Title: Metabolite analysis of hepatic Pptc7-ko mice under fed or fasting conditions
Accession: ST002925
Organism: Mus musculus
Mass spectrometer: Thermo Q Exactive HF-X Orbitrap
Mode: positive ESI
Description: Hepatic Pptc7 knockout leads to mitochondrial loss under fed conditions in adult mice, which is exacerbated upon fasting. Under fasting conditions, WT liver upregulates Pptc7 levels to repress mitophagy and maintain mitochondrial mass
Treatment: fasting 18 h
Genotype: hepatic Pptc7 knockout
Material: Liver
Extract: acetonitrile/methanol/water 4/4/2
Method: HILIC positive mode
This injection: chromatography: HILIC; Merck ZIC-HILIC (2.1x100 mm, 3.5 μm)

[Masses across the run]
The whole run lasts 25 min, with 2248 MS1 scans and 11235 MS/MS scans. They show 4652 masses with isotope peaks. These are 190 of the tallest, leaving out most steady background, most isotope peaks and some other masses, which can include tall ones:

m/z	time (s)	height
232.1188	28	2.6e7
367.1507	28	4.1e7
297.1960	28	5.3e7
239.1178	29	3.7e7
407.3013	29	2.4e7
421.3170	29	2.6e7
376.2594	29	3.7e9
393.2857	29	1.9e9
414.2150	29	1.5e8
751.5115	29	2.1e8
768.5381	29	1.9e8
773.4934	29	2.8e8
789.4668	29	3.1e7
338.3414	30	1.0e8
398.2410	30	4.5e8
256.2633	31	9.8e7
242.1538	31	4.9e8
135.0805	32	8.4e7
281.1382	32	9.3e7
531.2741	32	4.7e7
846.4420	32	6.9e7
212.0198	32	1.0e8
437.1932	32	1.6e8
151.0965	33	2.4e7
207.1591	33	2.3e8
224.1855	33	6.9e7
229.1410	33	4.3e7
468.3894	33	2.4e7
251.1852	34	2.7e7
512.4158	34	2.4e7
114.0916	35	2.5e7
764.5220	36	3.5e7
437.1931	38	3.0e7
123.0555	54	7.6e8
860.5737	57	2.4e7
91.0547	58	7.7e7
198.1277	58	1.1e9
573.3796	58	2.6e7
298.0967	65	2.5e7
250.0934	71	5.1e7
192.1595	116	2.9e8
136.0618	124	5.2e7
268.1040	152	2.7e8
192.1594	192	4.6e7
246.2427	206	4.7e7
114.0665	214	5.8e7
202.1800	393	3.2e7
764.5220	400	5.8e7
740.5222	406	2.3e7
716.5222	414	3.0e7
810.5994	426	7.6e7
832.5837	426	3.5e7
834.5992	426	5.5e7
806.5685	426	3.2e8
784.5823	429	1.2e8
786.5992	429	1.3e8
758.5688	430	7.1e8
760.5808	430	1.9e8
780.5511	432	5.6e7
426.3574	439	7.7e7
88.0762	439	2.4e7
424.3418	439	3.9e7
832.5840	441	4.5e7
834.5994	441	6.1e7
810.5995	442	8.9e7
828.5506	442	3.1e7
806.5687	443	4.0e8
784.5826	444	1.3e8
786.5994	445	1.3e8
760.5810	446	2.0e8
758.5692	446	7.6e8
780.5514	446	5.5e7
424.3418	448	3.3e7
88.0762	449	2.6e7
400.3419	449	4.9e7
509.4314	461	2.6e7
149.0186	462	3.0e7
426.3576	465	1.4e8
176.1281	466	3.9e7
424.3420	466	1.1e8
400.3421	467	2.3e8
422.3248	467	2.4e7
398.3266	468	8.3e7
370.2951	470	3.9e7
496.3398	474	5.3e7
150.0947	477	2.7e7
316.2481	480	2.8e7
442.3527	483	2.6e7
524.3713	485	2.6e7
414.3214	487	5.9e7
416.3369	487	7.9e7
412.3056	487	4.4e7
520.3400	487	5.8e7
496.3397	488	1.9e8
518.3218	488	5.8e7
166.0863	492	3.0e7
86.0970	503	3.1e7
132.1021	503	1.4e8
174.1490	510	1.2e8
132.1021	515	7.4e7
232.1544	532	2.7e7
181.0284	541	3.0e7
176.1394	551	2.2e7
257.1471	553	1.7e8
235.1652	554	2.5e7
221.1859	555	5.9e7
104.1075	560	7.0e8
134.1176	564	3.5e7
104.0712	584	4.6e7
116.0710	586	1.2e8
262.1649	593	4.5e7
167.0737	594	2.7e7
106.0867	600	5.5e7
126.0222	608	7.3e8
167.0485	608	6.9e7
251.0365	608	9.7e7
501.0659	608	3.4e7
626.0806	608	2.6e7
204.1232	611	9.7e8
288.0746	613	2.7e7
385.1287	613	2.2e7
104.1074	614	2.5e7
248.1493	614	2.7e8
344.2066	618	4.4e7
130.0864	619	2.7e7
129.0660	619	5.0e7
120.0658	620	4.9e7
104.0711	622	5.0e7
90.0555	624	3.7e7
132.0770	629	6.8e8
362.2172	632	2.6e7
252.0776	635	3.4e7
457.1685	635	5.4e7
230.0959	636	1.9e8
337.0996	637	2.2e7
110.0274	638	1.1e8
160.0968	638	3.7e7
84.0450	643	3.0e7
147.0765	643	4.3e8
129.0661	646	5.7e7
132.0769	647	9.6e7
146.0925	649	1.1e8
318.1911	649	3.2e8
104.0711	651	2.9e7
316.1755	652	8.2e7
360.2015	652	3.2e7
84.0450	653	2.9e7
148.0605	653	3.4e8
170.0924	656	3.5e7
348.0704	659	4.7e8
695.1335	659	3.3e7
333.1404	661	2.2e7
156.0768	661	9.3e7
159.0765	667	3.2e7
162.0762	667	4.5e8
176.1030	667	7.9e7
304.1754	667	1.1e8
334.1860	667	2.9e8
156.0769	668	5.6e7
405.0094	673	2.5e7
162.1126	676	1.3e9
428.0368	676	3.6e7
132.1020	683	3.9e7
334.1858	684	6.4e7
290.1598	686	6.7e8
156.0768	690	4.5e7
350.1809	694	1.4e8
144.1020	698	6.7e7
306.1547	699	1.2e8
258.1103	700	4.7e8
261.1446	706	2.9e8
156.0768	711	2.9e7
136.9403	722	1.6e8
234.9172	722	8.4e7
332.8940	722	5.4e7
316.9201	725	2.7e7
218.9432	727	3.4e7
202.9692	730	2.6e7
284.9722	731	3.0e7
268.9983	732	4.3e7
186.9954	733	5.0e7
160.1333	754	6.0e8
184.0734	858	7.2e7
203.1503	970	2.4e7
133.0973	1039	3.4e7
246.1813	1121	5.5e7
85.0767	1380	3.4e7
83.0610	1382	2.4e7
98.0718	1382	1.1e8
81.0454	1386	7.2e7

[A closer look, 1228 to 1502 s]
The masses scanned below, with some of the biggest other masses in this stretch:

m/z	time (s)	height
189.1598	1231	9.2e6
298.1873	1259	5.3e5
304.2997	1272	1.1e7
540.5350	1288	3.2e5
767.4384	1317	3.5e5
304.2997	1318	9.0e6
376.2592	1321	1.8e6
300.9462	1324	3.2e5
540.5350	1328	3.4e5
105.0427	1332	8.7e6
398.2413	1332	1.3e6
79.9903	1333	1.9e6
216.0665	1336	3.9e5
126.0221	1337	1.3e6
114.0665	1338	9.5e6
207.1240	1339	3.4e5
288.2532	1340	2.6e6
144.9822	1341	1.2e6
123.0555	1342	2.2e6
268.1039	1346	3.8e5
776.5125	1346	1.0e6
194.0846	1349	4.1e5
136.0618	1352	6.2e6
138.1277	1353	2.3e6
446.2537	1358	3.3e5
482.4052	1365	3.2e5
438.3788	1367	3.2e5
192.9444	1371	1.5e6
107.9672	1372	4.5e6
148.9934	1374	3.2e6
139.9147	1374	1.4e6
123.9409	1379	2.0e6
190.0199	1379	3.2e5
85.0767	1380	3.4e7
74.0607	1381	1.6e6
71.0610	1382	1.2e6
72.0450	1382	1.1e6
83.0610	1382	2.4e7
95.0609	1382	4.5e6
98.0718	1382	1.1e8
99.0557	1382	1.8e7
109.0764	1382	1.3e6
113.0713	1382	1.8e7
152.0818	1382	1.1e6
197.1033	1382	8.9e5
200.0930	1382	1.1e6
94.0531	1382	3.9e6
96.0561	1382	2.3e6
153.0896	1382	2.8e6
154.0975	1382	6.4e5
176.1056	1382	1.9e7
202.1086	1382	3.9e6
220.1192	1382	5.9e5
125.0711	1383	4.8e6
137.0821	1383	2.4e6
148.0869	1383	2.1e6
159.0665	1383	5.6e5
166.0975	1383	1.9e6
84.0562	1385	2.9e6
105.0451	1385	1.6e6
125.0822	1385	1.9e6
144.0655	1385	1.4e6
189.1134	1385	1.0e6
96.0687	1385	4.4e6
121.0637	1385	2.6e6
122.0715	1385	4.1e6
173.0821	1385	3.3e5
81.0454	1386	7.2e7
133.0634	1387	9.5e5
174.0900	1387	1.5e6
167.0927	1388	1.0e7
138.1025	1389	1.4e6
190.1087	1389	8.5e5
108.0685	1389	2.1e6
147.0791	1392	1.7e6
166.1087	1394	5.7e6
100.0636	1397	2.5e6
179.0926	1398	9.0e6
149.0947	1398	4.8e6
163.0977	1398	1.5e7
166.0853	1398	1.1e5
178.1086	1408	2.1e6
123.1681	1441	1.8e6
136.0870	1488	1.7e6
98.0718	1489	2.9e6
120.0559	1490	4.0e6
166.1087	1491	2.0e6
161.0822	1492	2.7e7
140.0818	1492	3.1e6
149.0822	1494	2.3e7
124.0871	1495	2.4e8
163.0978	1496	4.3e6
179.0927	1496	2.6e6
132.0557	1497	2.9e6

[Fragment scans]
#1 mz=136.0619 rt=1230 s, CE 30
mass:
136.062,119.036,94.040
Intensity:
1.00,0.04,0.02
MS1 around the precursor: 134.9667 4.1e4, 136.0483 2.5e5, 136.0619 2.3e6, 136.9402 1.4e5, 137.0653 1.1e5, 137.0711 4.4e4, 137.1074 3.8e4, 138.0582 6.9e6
Ion formula C5H6N5+; adduct and structure open. Confidence 1.00.
Peak formulas, by exact mass: 94.040 = C4H4N3+ (loss of CH2N2); 119.036 = C5H3N4+ (loss of NH3); 136.062 = precursor

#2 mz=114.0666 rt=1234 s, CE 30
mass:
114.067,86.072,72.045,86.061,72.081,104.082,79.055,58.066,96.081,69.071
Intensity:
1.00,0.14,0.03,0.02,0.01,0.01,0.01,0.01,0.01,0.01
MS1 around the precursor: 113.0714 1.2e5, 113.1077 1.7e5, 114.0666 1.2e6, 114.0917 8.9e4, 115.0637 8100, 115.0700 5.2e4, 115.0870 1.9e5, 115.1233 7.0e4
Tentatively Creatinine, CN1CC(=O)NC1=N or a related isomer (C4H7N3O, [M+H]+). Confidence 0.53. Likely class: Carboxylic acids and derivatives.
Possible structures (probability): Creatinine, CN1CC(=O)NC1=N as [M+H]+: 0.37; Creatine, CN(CC(=O)O)C(=N)N as [M+H-H2O]+: 0.07; none of these: 0.56
Peak formulas, by exact mass: 58.066 = C3H8N+ (loss of CN2O); 72.045 = C3H6NO+ (loss of CH2N2); 86.072 = C3H8N3+ (loss of CO); 114.067 = precursor

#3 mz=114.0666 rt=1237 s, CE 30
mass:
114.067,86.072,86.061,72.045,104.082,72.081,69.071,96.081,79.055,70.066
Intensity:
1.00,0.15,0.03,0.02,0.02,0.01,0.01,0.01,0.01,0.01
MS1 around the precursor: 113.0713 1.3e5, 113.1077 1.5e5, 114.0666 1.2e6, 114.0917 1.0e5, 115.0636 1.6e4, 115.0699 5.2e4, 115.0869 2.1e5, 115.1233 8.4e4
Tentatively Creatinine, CN1CC(=O)NC1=N or a related isomer (C4H7N3O, [M+H]+). Confidence 0.53. Likely class: Carboxylic acids and derivatives.
Possible structures (probability): Creatinine, CN1CC(=O)NC1=N as [M+H]+: 0.38; Creatine, CN(CC(=O)O)C(=N)N as [M+H-H2O]+: 0.07; none of these: 0.55
Peak formulas, by exact mass: 72.045 = C3H6NO+ (loss of CH2N2); 86.072 = C3H8N3+ (loss of CO); 114.067 = precursor

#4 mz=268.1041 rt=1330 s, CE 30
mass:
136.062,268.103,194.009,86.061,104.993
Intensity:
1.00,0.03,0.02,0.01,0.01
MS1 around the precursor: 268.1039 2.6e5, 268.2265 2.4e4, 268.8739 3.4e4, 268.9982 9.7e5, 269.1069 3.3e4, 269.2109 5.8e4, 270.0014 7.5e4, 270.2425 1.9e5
Tentatively Adenosine, Nc1ncnc2c1ncn2C1OC(CO)C(O)C1O (C10H13N5O4, [M+H]+). Confidence 0.64. Likely class: Purine nucleosides.
Possible structures for C10H13N5O4 [M+H]+ (probability): Adenosine, Nc1ncnc2c1ncn2C1OC(CO)C(O)C1O: 0.64; none of these: 0.36
Peak formulas, by exact mass: 136.062 = C5H6N5+; 268.103 = precursor

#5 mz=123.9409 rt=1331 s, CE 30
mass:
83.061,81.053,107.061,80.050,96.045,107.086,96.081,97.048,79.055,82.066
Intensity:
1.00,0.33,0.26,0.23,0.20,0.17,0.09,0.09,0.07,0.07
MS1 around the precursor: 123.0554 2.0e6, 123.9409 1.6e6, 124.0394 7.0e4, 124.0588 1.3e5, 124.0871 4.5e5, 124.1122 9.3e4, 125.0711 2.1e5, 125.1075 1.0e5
Unassigned.

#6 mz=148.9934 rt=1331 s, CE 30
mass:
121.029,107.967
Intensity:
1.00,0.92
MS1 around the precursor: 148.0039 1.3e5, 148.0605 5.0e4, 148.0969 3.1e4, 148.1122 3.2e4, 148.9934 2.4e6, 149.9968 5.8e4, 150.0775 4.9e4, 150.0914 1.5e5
Reads as inorganic or metal-containing ion. A better scan would help confirm this. Confidence 0.78.

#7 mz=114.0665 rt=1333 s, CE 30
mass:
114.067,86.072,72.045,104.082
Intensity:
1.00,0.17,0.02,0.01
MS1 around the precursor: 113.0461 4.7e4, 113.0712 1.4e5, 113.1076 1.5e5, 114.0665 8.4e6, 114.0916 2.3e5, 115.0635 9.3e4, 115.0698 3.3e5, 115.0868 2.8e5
[M+H]+ of C4H7N3O; probably Creatinine, CN1CC(=O)NC1=N or a near isomer. Confidence 0.71.
Possible structures (probability): Creatinine, CN1CC(=O)NC1=N as [M+H]+: 0.36; Creatine, CN(CC(=O)O)C(=N)N as [M+H-H2O]+: 0.05; none of these: 0.59
Peak formulas, by exact mass: 72.045 = C3H6NO+ (loss of CH2N2); 86.072 = C3H8N3+ (loss of CO); 114.067 = precursor

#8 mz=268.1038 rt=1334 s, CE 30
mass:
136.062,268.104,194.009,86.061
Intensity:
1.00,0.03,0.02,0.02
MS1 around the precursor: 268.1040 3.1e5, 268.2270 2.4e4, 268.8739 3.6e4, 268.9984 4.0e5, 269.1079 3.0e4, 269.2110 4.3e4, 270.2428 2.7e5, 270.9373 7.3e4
Tentatively Adenosine, Nc1ncnc2c1ncn2C1OC(CO)C(O)C1O (C10H13N5O4, [M+H]+). Confidence 0.64. Likely class: Purine nucleosides.
Possible structures for C10H13N5O4 [M+H]+ (probability): Adenosine, Nc1ncnc2c1ncn2C1OC(CO)C(O)C1O: 0.64; none of these: 0.36
Peak formulas, by exact mass: 136.062 = C5H6N5+; 268.104 = precursor

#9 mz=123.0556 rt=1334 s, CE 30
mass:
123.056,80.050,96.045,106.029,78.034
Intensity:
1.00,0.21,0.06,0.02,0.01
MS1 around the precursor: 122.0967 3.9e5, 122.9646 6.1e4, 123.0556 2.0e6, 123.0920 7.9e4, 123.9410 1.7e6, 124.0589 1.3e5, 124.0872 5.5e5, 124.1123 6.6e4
Tentatively Nicotinamide, NC(=O)c1cccnc1 (C6H6N2O, [M+H]+). Confidence 0.65. Likely class: Pyridines and derivatives.
Possible structures for C6H6N2O [M+H]+ (probability): Nicotinamide, NC(=O)c1cccnc1: 0.65; none of these: 0.35
Peak formulas, by exact mass: 78.034 = C5H4N+ (loss of CH3NO); 80.050 = C5H6N+ (loss of HNCO); 96.045 = C5H6NO+ (loss of HCN); 106.029 = C6H4NO+ (loss of NH3); 123.056 = precursor

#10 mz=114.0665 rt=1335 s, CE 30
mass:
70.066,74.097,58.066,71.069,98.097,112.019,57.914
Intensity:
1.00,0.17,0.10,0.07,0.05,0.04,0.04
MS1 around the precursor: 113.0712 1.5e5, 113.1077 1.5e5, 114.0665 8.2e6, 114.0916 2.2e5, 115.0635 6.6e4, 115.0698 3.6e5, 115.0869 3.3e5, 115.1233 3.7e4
Ion formula C4H8N3O+; adduct and structure open. A better scan would help confirm this.

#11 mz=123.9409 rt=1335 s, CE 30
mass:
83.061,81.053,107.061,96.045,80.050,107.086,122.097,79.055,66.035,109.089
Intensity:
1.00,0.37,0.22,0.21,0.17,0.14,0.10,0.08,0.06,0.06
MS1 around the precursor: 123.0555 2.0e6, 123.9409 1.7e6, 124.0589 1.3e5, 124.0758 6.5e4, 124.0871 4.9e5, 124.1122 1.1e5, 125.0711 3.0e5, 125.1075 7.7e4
Not annotated.

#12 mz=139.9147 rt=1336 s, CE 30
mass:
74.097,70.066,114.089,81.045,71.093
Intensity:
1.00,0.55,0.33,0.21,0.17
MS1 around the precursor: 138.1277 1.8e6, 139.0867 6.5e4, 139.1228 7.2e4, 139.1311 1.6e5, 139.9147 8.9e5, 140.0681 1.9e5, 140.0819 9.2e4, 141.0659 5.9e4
No annotation.

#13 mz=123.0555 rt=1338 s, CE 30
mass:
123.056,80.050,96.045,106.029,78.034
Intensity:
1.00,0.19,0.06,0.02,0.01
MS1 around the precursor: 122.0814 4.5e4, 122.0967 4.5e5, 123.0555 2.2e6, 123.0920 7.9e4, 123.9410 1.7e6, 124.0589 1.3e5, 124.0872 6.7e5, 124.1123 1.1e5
Tentatively Nicotinamide, NC(=O)c1cccnc1 (C6H6N2O, [M+H]+). Confidence 0.65. Likely class: Pyridines and derivatives.
Possible structures for C6H6N2O [M+H]+ (probability): Nicotinamide, NC(=O)c1cccnc1: 0.65; none of these: 0.35
Peak formulas, by exact mass: 78.034 = C5H4N+ (loss of CH3NO); 80.050 = C5H6N+ (loss of HNCO); 96.045 = C5H6NO+ (loss of HCN); 106.029 = C6H4NO+ (loss of NH3); 123.056 = precursor

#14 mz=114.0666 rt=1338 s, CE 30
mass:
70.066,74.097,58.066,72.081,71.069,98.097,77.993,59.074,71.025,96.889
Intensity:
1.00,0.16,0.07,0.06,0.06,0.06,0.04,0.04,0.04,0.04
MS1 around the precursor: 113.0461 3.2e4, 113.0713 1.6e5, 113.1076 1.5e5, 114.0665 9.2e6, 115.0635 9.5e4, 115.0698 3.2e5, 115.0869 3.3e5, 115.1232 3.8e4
Ion formula C4H8N3O+; adduct and structure open. A better scan would help confirm this.

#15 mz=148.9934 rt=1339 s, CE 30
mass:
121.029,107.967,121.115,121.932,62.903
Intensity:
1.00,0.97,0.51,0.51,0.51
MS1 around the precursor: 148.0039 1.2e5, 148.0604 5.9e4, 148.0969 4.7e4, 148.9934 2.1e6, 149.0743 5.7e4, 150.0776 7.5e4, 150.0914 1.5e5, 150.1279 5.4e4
Reads as inorganic or metal-containing ion. A better scan would help confirm this. Confidence 0.78.

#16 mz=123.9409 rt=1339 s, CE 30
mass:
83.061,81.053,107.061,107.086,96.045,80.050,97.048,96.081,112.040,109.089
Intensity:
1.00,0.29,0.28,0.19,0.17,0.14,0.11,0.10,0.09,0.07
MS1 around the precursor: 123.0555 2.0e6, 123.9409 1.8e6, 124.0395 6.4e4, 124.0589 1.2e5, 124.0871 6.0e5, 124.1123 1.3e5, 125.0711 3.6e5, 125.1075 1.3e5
Unassigned.

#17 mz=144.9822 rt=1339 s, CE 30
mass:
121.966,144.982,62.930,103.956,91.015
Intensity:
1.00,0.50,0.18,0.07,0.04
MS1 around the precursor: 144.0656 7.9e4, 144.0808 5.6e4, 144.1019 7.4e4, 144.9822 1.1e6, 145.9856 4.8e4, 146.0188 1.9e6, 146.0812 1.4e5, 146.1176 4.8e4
Reads as inorganic or metal-containing ion. Confidence 0.80.

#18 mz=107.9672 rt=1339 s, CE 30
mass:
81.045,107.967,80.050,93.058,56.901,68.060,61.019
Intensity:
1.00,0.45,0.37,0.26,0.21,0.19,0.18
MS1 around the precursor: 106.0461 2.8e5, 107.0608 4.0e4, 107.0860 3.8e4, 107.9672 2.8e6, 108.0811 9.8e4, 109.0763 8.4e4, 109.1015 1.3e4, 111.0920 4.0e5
Unassigned.

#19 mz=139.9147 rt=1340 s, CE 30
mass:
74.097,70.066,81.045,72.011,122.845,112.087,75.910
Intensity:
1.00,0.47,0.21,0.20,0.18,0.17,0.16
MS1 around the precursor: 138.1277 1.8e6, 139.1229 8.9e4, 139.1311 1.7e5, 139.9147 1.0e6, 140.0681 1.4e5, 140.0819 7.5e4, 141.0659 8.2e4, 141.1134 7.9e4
No confident match or formula.

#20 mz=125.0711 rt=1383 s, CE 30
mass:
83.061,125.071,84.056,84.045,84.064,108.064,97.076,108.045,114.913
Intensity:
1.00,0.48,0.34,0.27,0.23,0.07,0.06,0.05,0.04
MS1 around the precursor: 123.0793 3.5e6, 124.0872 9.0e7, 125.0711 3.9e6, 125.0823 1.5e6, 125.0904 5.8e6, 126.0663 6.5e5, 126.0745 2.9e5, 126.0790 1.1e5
Likely formula C6H8N2O ([M+H]+, ion C6H9N2O+). Confidence 0.76. The spectrum may be mixed.
Peak formulas, by exact mass: 83.061 = C4H7N2+ (loss of C2H2O); 84.045 = C4H6NO+ (loss of C2H3N); 97.076 = C5H9N2+ (loss of CO); 108.045 = C6H6NO+ (loss of NH3); 125.071 = precursor

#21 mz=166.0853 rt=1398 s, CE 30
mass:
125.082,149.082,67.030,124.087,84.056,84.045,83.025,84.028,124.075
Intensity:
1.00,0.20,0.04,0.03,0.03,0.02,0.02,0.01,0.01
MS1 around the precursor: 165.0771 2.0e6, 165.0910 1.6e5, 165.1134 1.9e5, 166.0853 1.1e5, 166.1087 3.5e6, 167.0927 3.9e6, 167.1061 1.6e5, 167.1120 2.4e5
Small ions: 149.082 C7H9N4+, 125.082 C5H9N4+. The spectrum may be mixed.

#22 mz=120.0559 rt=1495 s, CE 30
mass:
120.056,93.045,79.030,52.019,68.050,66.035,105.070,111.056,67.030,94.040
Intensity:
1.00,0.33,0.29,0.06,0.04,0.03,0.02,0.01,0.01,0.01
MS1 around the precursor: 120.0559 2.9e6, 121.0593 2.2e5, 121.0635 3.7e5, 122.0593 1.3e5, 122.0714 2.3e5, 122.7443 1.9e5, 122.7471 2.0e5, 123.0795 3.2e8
Ion formula C6H6N3+; adduct and structure open. Confidence 1.00.
Peak formulas, by exact mass: 52.019 = C3H2N+ (loss of C3H4N2); 66.035 = C4H4N+ (loss of C2H2N2); 79.030 = C4H3N2+ (loss of C2H3N); 93.045 = C5H5N2+ (loss of HCN); 120.056 = precursor

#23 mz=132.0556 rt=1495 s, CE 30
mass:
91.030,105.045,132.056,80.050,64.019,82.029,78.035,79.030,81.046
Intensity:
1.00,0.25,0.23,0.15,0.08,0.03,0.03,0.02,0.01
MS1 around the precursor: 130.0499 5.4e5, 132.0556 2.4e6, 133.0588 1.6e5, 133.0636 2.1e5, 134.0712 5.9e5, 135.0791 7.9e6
Ion formula C7H6N3+; adduct and structure open. Confidence 1.00.
Peak formulas, by exact mass: 64.019 = C4H2N+ (loss of C3H4N2); 91.030 = C5H3N2+ (loss of C2H3N); 105.045 = C6H5N2+ (loss of HCN); 132.056 = precursor

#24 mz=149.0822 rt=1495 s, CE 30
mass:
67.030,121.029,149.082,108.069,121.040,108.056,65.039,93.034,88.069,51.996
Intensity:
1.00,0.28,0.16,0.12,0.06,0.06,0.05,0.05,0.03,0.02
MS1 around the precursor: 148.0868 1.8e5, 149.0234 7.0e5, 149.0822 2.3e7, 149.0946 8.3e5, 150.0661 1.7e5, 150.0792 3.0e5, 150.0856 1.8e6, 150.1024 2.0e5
Ion formula C7H9N4+; adduct and structure open. Confidence 0.98.
Possible structures for C7H8N4 [M+H]+ (probability): (2,6-dimethylpyrimidin-4-yl)cyanamide, Cc1cc(NC#N)nc(C)n1: 0.40; 5,7-dimethyl-[1,2,4]triazolo[1,5-a]pyrimidine, Cc1cc(C)n2ncnc2n1: 0.08; (4,6-Dimethylpyrimidin-2-yl)cyanamide, Cc1cc(C)nc(NC#N)n1: 0.06; none of these: 0.46
Peak formulas, by exact mass: 65.039 = C5H5+ (loss of C2H4N4); 67.030 = C3H3N2+ (loss of C4H6N2); 108.056 = C5H6N3+ (loss of C2H3N); 108.069 = C6H8N2+•; 149.082 = precursor

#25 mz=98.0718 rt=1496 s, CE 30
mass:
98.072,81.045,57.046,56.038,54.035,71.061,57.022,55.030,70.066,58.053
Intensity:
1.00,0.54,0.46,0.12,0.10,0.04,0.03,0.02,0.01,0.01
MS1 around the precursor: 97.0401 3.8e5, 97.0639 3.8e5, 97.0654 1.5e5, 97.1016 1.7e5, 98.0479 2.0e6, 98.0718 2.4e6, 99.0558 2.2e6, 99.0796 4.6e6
Ion formula C4H8N3+; adduct and structure open. Confidence 1.00.
Peak formulas, by exact mass: 54.035 = C3H4N+ (loss of CH4N2); 57.046 = C2H5N2+ (loss of C2H3N); 71.061 = C3H7N2+ (loss of HCN); 81.045 = C4H5N2+ (loss of NH3); 98.072 = precursor

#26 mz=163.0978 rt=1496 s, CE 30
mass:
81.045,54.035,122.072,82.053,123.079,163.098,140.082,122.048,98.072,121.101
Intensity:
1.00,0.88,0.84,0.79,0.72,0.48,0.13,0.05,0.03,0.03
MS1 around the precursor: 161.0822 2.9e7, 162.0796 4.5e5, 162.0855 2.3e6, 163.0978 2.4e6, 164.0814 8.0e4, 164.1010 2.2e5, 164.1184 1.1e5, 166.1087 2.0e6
Ion formula C8H11N4+; adduct and structure open. Confidence 1.00.
Peak formulas, by exact mass: 54.035 = C3H4N+; 81.045 = C4H5N2+ (loss of C4H6N2); 122.072 = C6H8N3+ (loss of C2H3N); 123.079 = C6H9N3+•; 163.098 = precursor

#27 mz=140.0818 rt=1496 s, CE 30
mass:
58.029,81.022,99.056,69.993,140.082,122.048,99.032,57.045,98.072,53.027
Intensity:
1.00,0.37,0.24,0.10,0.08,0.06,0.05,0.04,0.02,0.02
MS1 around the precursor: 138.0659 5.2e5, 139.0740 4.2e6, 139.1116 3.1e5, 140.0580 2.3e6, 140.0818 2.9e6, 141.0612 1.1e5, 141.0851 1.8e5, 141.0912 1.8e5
Ion formula C6H10N3O+; adduct and structure open. Confidence 0.99.
Possible structures for C6H9N3O [M+H]+ (probability): 2-methoxy-4,6-dimethyl-1,3,5-triazine, COc1nc(C)nc(C)n1: 0.11; none of these: 0.89
Peak formulas, by exact mass: 58.029 = C2H4NO+ (loss of C4H6N2); 81.022 = C4H3NO+•; 99.056 = C4H7N2O+ (loss of C2H3N); 140.082 = precursor

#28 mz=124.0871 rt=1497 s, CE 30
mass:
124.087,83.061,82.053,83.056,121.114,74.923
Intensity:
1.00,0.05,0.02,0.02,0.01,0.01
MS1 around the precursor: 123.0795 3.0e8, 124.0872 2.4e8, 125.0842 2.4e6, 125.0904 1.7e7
Ion formula C6H10N3+; adduct and structure open. Confidence 0.92.
Peak formulas, by exact mass: 83.061 = C4H7N2+ (loss of C2H3N); 124.087 = precursor

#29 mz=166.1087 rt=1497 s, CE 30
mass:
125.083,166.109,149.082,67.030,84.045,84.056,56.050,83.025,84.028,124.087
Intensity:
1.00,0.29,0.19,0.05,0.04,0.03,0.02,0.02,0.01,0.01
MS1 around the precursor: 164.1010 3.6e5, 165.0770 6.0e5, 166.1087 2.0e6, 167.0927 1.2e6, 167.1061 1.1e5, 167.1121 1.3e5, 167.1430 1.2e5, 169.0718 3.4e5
Ion formula C7H12N5+; adduct and structure open. Confidence 1.00.
Peak formulas, by exact mass: 67.030 = C3H3N2+ (loss of C4H9N3); 125.083 = C5H9N4+ (loss of C2H3N); 149.082 = C7H9N4+ (loss of NH3); 166.109 = precursor

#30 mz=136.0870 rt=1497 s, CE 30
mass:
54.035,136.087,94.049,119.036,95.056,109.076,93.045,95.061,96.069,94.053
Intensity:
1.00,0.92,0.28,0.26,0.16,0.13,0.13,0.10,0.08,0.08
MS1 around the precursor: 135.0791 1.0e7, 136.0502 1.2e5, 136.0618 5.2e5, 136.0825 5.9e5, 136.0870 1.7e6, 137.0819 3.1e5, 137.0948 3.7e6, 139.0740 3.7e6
Ion formula C7H10N3+; adduct and structure open. Confidence 1.00.
Possible structures for C7H9N3 [M+H]+ (probability): 3-(2-Methyl-1H-imidazol-1-yl)propanenitrile, Cc1nccn1CCC#N: 0.11; none of these: 0.89
Peak formulas, by exact mass: 54.035 = C3H4N+ (loss of C4H6N2); 93.045 = C5H5N2+ (loss of C2H5N); 95.061 = C5H7N2+ (loss of C2H3N); 109.076 = C6H9N2+ (loss of HCN); 136.087 = precursor

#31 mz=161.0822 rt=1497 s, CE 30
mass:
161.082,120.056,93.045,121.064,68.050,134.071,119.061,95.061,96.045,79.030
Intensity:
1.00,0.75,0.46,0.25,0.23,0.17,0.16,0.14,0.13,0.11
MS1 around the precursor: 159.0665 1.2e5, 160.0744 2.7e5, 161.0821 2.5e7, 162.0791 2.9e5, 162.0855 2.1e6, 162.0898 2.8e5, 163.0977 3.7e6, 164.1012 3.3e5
Ion formula C8H9N4+; adduct and structure open. Confidence 1.00.
Peak formulas, by exact mass: 68.050 = C4H6N+ (loss of C4H3N3); 79.030 = C4H3N2+ (loss of C4H6N2); 93.045 = C5H5N2+ (loss of C3H4N2); 95.061 = C5H7N2+ (loss of C3H2N2); 119.061 = C7H7N2+ (loss of CH2N2); 120.056 = C6H6N3+ (loss of C2H3N); 121.064 = C6H7N3+•; 134.071 = C7H8N3+ (loss of HCN); 161.082 = precursor

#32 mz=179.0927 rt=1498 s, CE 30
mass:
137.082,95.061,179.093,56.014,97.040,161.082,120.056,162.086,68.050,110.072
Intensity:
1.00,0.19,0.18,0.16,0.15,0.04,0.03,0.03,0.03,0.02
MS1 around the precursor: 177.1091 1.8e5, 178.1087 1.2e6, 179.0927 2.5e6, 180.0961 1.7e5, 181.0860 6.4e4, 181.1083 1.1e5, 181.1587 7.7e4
Ion formula C8H11N4O+; adduct and structure open. Confidence 1.00.
Peak formulas, by exact mass: 56.014 = C2H2NO+; 95.061 = C5H7N2+ (loss of C3H4N2O); 97.040 = C4H5N2O+ (loss of C4H6N2); 137.082 = C6H9N4+ (loss of C2H2O); 179.093 = precursor

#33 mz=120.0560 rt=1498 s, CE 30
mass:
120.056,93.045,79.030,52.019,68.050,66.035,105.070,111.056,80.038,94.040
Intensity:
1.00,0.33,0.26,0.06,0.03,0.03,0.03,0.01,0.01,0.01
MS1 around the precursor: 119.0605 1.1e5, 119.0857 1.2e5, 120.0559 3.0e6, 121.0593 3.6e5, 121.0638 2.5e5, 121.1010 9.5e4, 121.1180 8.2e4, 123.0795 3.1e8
Ion formula C6H6N3+; adduct and structure open. Confidence 1.00.
Peak formulas, by exact mass: 52.019 = C3H2N+ (loss of C3H4N2); 66.035 = C4H4N+ (loss of C2H2N2); 79.030 = C4H3N2+ (loss of C2H3N); 93.045 = C5H5N2+ (loss of HCN); 120.056 = precursor

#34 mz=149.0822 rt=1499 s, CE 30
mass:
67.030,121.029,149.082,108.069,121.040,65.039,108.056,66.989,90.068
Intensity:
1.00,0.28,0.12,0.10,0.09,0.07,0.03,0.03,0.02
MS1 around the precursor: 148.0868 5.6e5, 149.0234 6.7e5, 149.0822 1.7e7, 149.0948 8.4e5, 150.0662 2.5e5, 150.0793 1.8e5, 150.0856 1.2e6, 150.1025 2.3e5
Ion formula C7H9N4+; adduct and structure open. Confidence 0.98.
Peak formulas, by exact mass: 65.039 = C5H5+ (loss of C2H4N4); 67.030 = C3H3N2+ (loss of C4H6N2); 149.082 = precursor

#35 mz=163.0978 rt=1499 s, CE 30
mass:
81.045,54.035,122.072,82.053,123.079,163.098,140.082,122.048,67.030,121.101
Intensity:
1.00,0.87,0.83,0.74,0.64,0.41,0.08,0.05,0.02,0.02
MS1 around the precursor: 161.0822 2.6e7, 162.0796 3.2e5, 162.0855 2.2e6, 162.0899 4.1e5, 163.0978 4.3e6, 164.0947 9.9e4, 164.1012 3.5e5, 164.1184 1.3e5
Ion formula C8H11N4+; adduct and structure open. Confidence 1.00.
Peak formulas, by exact mass: 54.035 = C3H4N+; 81.045 = C4H5N2+ (loss of C4H6N2); 122.072 = C6H8N3+ (loss of C2H3N); 123.079 = C6H9N3+•; 163.098 = precursor

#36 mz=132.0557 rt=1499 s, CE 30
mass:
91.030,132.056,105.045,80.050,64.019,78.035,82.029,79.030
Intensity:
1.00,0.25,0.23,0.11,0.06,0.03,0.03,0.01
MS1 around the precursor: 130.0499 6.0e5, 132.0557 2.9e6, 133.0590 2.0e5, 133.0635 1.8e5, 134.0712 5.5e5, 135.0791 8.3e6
Ion formula C7H6N3+; adduct and structure open. Confidence 1.00.
Peak formulas, by exact mass: 64.019 = C4H2N+ (loss of C3H4N2); 91.030 = C5H3N2+ (loss of C2H3N); 105.045 = C6H5N2+ (loss of HCN); 132.056 = precursor

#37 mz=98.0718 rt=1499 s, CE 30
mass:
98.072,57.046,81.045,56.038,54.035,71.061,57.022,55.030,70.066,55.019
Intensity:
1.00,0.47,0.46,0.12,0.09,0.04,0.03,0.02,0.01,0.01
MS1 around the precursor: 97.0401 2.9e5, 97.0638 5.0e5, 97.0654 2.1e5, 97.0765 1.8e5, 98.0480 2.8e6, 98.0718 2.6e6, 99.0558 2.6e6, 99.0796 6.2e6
Ion formula C4H8N3+; adduct and structure open. Confidence 1.00.
Peak formulas, by exact mass: 54.035 = C3H4N+ (loss of CH4N2); 57.046 = C2H5N2+ (loss of C2H3N); 71.061 = C3H7N2+ (loss of HCN); 81.045 = C4H5N2+ (loss of NH3); 98.072 = precursor

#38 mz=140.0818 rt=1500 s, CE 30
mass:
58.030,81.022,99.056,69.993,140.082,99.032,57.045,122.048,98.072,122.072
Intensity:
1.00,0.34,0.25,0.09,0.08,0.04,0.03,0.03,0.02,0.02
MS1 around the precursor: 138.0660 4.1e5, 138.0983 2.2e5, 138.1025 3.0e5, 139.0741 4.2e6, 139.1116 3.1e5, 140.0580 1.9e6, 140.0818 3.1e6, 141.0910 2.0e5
Ion formula C6H10N3O+; adduct and structure open. Confidence 0.99.
Possible structures for C6H9N3O [M+H]+ (probability): 2-methoxy-4,6-dimethyl-1,3,5-triazine, COc1nc(C)nc(C)n1: 0.11; none of these: 0.89
Peak formulas, by exact mass: 58.030 = C2H4NO+ (loss of C4H6N2); 81.022 = C4H3NO+•; 99.056 = C4H7N2O+ (loss of C2H3N); 140.082 = precursor

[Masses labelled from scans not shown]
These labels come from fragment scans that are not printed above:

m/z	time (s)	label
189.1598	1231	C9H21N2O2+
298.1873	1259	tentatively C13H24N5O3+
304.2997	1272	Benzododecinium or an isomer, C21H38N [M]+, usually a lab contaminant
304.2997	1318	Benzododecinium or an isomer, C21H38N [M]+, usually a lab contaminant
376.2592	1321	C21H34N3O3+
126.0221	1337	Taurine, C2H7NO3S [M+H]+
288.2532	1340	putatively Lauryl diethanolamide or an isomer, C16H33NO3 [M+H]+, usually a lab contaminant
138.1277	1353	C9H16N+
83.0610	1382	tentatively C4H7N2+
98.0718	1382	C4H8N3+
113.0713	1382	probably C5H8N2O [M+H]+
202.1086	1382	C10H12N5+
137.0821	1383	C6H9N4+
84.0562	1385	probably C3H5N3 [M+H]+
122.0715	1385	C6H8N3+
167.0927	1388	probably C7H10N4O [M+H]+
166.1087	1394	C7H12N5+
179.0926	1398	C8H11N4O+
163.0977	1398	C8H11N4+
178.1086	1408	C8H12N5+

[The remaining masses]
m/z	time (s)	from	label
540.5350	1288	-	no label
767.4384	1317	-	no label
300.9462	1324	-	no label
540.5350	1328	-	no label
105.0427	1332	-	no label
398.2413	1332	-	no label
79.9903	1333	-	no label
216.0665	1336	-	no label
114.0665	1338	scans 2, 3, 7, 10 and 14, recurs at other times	likely Creatinine or an isomer, C4H7N3O [M+H]+ (perhaps background, or a peak's tail)
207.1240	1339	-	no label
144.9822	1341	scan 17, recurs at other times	probably an inorganic or metal-containing ion (perhaps background, or a peak's tail)
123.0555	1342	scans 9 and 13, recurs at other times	tentatively Nicotinamide, C6H6N2O [M+H]+ (perhaps background, or a peak's tail)
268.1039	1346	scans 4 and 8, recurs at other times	tentatively Adenosine, C10H13N5O4 [M+H]+ (perhaps background, or a peak's tail)
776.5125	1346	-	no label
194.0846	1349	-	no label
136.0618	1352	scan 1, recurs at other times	C5H6N5+ (perhaps background, or a peak's tail)
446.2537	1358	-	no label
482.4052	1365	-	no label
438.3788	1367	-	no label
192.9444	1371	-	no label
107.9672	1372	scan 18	no label
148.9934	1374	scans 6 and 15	probably an inorganic or metal-containing ion
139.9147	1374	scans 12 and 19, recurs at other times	no label (perhaps background, or a peak's tail)
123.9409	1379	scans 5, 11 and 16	no label
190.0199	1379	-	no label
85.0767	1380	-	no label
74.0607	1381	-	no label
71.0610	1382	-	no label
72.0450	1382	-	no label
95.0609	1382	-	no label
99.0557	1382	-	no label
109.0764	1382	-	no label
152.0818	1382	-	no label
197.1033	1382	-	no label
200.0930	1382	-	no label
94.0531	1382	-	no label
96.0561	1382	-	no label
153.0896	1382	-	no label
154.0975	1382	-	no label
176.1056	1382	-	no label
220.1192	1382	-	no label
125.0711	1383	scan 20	probably C6H8N2O [M+H]+ (the spectrum may be mixed)
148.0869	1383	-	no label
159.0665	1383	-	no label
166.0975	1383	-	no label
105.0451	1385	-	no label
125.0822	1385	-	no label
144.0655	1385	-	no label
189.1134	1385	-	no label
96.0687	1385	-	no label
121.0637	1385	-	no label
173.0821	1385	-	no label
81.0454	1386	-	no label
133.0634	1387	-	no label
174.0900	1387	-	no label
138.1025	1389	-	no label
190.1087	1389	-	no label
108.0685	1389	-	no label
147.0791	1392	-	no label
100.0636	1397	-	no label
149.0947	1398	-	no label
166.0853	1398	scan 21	no label
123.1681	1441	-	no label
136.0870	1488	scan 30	C7H10N3+
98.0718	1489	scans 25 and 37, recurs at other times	C4H8N3+ (perhaps background, or a peak's tail)
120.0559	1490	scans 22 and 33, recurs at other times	C6H6N3+ (perhaps background, or a peak's tail)
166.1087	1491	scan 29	C7H12N5+
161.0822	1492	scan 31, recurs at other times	C8H9N4+ (perhaps background, or a peak's tail)
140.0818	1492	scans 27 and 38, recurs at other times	C6H10N3O+ (perhaps background, or a peak's tail)
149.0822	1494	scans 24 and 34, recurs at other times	C7H9N4+ (perhaps background, or a peak's tail)
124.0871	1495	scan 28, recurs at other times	C6H10N3+ (perhaps background, or a peak's tail)
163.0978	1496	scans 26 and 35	C8H11N4+
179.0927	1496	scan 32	C8H11N4O+
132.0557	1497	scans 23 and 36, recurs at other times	C7H6N3+ (perhaps background, or a peak's tail)